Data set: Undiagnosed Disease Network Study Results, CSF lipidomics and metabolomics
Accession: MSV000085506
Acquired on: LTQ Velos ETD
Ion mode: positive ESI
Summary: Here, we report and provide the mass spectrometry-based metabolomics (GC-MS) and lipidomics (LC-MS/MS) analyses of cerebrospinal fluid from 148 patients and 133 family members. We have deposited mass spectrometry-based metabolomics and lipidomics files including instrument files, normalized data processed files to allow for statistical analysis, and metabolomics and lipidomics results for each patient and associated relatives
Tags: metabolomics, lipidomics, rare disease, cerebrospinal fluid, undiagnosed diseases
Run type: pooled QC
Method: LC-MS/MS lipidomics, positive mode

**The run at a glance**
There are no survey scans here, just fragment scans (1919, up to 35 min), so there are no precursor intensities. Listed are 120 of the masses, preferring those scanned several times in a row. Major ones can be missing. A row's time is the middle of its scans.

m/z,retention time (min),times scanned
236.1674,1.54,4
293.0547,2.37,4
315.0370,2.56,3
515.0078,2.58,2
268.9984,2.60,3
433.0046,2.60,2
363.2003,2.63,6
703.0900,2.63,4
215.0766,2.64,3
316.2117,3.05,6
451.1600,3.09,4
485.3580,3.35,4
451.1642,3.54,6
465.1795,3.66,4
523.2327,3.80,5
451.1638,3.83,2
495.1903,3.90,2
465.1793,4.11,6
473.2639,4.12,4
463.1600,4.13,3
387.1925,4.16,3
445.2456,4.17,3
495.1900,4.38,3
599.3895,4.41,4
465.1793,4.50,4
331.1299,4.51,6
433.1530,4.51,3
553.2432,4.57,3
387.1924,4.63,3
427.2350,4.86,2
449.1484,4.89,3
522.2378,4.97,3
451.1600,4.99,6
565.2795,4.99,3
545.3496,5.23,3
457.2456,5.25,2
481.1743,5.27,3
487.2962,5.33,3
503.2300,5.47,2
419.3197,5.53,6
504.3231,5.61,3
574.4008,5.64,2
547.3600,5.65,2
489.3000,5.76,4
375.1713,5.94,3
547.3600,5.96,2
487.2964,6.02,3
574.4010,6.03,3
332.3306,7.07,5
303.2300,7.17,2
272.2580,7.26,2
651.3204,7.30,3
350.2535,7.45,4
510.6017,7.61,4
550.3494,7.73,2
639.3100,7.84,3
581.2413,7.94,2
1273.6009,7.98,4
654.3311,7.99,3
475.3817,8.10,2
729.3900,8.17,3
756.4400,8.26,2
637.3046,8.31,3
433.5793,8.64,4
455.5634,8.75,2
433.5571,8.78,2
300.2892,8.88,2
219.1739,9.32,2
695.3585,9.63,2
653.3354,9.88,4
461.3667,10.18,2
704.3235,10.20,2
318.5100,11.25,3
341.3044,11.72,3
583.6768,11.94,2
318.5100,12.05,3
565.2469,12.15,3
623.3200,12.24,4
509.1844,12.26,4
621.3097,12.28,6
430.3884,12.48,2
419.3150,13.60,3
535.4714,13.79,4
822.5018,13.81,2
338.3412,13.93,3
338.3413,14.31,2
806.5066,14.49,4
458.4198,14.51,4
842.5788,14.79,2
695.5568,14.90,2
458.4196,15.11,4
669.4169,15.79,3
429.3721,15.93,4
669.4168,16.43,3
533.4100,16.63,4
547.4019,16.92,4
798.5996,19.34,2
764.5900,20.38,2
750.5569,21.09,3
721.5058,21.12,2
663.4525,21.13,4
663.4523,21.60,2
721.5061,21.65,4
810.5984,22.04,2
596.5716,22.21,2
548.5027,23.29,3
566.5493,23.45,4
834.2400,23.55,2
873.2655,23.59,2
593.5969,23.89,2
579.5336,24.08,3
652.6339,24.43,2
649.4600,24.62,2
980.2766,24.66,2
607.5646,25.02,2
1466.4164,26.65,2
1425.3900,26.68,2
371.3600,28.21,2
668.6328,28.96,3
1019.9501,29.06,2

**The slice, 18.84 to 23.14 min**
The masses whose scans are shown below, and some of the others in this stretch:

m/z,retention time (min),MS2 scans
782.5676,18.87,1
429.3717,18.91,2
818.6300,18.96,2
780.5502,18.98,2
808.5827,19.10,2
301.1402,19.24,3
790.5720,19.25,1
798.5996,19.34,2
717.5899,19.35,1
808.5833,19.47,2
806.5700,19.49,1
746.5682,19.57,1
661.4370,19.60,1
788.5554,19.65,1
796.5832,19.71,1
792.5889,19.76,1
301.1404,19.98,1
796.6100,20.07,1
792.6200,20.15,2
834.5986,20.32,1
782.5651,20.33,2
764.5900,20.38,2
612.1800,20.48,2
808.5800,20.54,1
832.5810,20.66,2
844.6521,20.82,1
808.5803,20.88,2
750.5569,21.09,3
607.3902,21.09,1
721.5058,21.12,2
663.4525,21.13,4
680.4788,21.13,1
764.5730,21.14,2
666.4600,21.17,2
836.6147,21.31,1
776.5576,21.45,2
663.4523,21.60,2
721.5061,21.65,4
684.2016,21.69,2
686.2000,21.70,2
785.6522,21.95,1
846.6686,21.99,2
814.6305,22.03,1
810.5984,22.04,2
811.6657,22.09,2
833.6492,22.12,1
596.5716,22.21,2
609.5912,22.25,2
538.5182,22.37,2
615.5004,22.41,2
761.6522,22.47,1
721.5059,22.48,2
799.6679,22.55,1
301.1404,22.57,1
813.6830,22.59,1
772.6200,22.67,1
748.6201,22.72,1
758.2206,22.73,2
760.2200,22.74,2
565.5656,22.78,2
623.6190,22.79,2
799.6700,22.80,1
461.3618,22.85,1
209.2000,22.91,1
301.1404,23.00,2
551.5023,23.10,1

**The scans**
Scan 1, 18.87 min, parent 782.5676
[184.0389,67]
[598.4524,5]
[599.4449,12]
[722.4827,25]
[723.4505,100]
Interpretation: Ion formula probably C44H81NO8P+. This scan alone may not settle the call.

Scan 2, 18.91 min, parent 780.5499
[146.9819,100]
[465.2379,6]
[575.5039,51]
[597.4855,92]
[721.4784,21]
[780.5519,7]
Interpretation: Ion C42H80NNaO8P+, likely [M+Na]+ of C42H80NO8P; structure open. (p = 0.83).
Assigned peaks:
- 146.9819 C2H5NaO4P+
- 465.2379 C23H39NaO6P+
- 575.5039 C37H67O4+
- 721.4784 C39H71NaO8P+ (C3H9N lost)
- 780.5519 C42H80NNaO8P+ (precursor)

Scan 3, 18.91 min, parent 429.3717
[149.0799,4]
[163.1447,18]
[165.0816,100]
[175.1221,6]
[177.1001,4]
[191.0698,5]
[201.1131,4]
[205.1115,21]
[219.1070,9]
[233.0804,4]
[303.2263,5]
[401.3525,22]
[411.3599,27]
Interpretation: Composition C29H49O2+; not identified further. This scan alone may not settle the call. Much of the strong signal is not assigned to this ion.

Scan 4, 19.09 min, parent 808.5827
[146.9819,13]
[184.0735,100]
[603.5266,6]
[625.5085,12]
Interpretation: A weak lead: PC 38:5, C46H82NO8P, [M+H]+. (p = 0.56).
Assigned peaks:
- 184.0735 C5H15NO4P+

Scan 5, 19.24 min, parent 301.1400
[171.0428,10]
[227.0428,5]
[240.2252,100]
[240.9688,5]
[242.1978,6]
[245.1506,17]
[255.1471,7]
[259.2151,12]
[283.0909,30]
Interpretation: Ion formula probably C16H22NaO4+. Another ion of the same compound would help confirm this.

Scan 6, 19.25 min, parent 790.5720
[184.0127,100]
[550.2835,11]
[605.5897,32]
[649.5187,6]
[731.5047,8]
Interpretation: Ion formula probably C46H81NO7P+. Another ion of the same compound would help confirm this. (p = 0.57).
Assigned peaks:
- 605.5897 C43H75N+•

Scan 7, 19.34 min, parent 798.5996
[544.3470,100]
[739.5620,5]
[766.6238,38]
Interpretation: Ion formula probably C45H85NO8P+.

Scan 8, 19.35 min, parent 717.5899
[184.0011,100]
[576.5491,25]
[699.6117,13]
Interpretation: Likely the lipid SM 35:1;O2 (C40H81N2O6P, [M+H]+). This scan alone may not settle the call. (p = 0.74).
Assigned peaks:
- 184.0011 C3H7NO6P+
- 576.5491 C34H75NO3P+

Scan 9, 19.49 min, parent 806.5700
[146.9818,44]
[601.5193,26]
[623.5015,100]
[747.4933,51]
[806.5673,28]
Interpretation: Likely the lipid PC 36:3 (C44H82NO8P, [M+Na]+). (p = 0.83).
Assigned peaks:
- 146.9818 C2H5NaO4P+
- 601.5193 C39H69O4+
- 747.4933 C41H73NaO8P+ (C3H9N lost)
- 806.5673 C44H82NNaO8P+ (precursor)

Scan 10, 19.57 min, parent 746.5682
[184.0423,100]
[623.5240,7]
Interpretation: Composition C41H81NO8P+; not identified further. This scan alone may not settle the call.

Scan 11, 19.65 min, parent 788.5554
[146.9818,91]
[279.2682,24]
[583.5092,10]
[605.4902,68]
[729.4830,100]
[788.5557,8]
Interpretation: Likely the lipid PC O-36:5 (C44H80NO7P, [M+Na]+). (p = 0.89).
Assigned peaks:
- 146.9818 C2H5NaO4P+
- 279.2682 C19H35O+
- 583.5092 C39H67O3+
- 729.4830 C41H71NaO7P+ (C3H9N lost)
- 788.5557 C44H80NNaO7P+ (precursor)

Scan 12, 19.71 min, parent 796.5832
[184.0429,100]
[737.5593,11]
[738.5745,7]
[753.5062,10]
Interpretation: Ion formula probably C45H83NO8P+. (p = 0.76)

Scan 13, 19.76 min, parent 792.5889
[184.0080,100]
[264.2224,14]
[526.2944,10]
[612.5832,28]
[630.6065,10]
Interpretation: Likely the lipid PC 38:4 (C46H84NO8P, [M+H-H2O]+). (p = 0.72).
Assigned peaks:
- 526.2944 C27H45NO7P+

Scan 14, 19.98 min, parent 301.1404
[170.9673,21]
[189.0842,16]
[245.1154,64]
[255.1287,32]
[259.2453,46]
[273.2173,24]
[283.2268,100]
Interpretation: Composition C16H22NaO4+; not identified further. Another ion of the same compound would help confirm this.

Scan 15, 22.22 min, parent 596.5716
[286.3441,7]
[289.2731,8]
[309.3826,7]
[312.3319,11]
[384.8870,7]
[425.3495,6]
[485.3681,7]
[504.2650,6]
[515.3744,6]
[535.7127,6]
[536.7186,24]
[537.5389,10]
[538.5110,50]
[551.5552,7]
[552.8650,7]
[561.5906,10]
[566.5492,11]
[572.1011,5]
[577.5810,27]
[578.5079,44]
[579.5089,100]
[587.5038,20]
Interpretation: Likely inorganic or metal-containing ion. (p = 0.65)

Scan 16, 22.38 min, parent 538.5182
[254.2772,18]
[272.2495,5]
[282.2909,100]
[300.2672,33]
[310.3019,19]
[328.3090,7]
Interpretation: Ion formula probably C34H68NO3+. (p = 0.70)

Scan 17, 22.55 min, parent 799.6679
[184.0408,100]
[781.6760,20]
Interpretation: Composition C46H92N2O6P+; not identified further. This scan alone may not settle the call.

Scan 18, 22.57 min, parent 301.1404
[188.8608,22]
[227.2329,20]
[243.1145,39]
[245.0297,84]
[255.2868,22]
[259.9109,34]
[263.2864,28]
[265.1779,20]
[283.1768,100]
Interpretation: Ion formula probably C16H22NaO4+.

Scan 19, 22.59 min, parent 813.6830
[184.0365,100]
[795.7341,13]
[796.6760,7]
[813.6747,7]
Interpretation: A weak lead: SM 42:2;O2, C47H93N2O6P, [M+H]+. (p = 0.51).
Assigned peaks:
- 184.0365 C4H11NO5P+
- 813.6747 C47H94N2O6P+ (precursor)

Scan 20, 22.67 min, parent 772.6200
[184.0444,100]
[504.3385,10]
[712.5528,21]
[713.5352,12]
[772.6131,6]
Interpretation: Composition C44H87NO7P+; not identified further. This scan alone may not settle the call.

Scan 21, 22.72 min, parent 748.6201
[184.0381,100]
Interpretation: Ion formula probably C42H87NO7P+. This scan alone may not settle the call.

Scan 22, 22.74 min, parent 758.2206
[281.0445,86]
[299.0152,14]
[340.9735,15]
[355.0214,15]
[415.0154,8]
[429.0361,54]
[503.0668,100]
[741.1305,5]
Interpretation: Likely siloxane background ion. This scan alone may not settle the call. (p = 0.93)

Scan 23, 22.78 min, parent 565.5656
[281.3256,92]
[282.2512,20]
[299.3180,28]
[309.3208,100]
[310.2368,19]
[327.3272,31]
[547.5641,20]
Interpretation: Composition C36H73N2O2+; not identified further. This scan alone may not settle the call. Much of the strong signal is not assigned to this ion.

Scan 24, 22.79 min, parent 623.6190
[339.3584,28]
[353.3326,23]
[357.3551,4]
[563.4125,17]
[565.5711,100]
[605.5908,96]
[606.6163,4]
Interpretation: Likely inorganic or metal-containing ion. (p = 0.80)

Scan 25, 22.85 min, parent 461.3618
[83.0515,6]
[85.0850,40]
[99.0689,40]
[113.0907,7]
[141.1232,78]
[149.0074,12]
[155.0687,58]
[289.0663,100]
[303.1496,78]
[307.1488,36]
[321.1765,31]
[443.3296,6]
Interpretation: Composition C29H49O4+; not identified further. This scan alone may not settle the call. Much of the strong signal is not assigned to this ion.

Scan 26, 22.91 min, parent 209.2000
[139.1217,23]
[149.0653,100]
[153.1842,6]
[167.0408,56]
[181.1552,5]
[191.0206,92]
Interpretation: Ion formula probably C13H25N2+. This scan alone may not settle the call. Much of the strong signal is not assigned to this ion.

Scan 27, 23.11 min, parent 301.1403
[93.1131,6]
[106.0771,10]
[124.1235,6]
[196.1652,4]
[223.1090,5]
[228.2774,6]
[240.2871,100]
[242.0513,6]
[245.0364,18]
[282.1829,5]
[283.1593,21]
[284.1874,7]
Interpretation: Composition C16H22NaO4+; not identified further. Another ion of the same compound would help confirm this.

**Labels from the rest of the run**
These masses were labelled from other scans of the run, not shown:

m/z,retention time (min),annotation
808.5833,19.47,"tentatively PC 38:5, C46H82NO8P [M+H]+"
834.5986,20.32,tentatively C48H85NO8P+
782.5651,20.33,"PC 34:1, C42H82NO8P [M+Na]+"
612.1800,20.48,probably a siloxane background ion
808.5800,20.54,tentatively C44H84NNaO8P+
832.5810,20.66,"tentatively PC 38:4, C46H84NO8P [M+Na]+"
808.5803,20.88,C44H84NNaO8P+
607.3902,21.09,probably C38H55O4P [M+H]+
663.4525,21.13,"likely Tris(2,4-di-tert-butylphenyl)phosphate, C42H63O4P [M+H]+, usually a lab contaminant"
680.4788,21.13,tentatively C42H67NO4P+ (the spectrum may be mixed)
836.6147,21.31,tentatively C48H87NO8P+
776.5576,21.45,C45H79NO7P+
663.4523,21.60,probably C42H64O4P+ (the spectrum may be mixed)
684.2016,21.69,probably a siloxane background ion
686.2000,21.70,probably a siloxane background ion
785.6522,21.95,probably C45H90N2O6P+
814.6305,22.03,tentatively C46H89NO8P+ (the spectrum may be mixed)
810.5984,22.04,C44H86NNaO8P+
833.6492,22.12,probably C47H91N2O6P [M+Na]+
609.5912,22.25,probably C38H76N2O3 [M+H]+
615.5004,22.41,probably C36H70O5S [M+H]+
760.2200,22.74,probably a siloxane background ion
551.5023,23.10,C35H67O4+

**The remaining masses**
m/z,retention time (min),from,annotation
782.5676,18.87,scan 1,tentatively C44H81NO8P+
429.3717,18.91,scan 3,probably C29H49O2+ (the spectrum may be mixed)
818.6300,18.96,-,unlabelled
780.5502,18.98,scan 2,probably C42H80NO8P [M+Na]+
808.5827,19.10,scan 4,"tentatively PC 38:5, C46H82NO8P [M+H]+"
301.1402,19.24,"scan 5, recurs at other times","tentatively C16H22NaO4+ (perhaps background, or a peak's tail)"
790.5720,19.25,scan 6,tentatively C46H81NO7P+
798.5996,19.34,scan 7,tentatively C45H85NO8P+
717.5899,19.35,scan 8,"likely SM 35:1;O2, C40H81N2O6P [M+H]+"
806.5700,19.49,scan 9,"likely PC 36:3, C44H82NO8P [M+Na]+"
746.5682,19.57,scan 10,probably C41H81NO8P+
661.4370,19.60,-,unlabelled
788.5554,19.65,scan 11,"likely PC O-36:5, C44H80NO7P [M+Na]+"
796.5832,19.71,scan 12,tentatively C45H83NO8P+
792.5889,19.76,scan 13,"likely PC 38:4, C46H84NO8P [M+H-H2O]+"
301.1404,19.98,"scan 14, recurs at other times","probably C16H22NaO4+ (perhaps background, or a peak's tail)"
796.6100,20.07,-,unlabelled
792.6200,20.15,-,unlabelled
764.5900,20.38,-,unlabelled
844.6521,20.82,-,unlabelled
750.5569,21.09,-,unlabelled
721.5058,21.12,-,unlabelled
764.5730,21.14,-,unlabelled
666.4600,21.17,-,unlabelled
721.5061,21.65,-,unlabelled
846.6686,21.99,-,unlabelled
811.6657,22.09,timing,probably [M+H]+ of the molecule that gives 833.6492 (C47H91N2O6P)
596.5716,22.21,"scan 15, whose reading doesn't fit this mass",unlabelled
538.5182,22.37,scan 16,tentatively C34H68NO3+
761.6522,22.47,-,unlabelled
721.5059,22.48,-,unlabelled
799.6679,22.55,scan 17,probably C46H92N2O6P+
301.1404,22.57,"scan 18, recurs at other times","tentatively C16H22NaO4+ (perhaps background, or a peak's tail)"
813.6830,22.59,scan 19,"tentatively SM 42:2;O2, C47H93N2O6P [M+H]+"
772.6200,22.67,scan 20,probably C44H87NO7P+
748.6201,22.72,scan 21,tentatively C42H87NO7P+
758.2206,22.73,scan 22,probably a siloxane background ion
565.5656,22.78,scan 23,probably C36H73N2O2+ (the spectrum may be mixed)
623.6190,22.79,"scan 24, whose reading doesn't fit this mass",unlabelled
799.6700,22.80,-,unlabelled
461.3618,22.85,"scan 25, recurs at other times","probably C29H49O4+ (the spectrum may be mixed) (perhaps background, or a peak's tail)"
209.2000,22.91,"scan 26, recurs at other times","tentatively C13H25N2+ (the spectrum may be mixed) (perhaps background, or a peak's tail)"
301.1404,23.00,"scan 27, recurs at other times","probably C16H22NaO4+ (perhaps background, or a peak's tail)"

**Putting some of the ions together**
- At 22.12 min, 2 masses probably come from one molecule, C47H91N2O6P: 833.6492 [M+Na]+ and 811.6657 [M+H]+.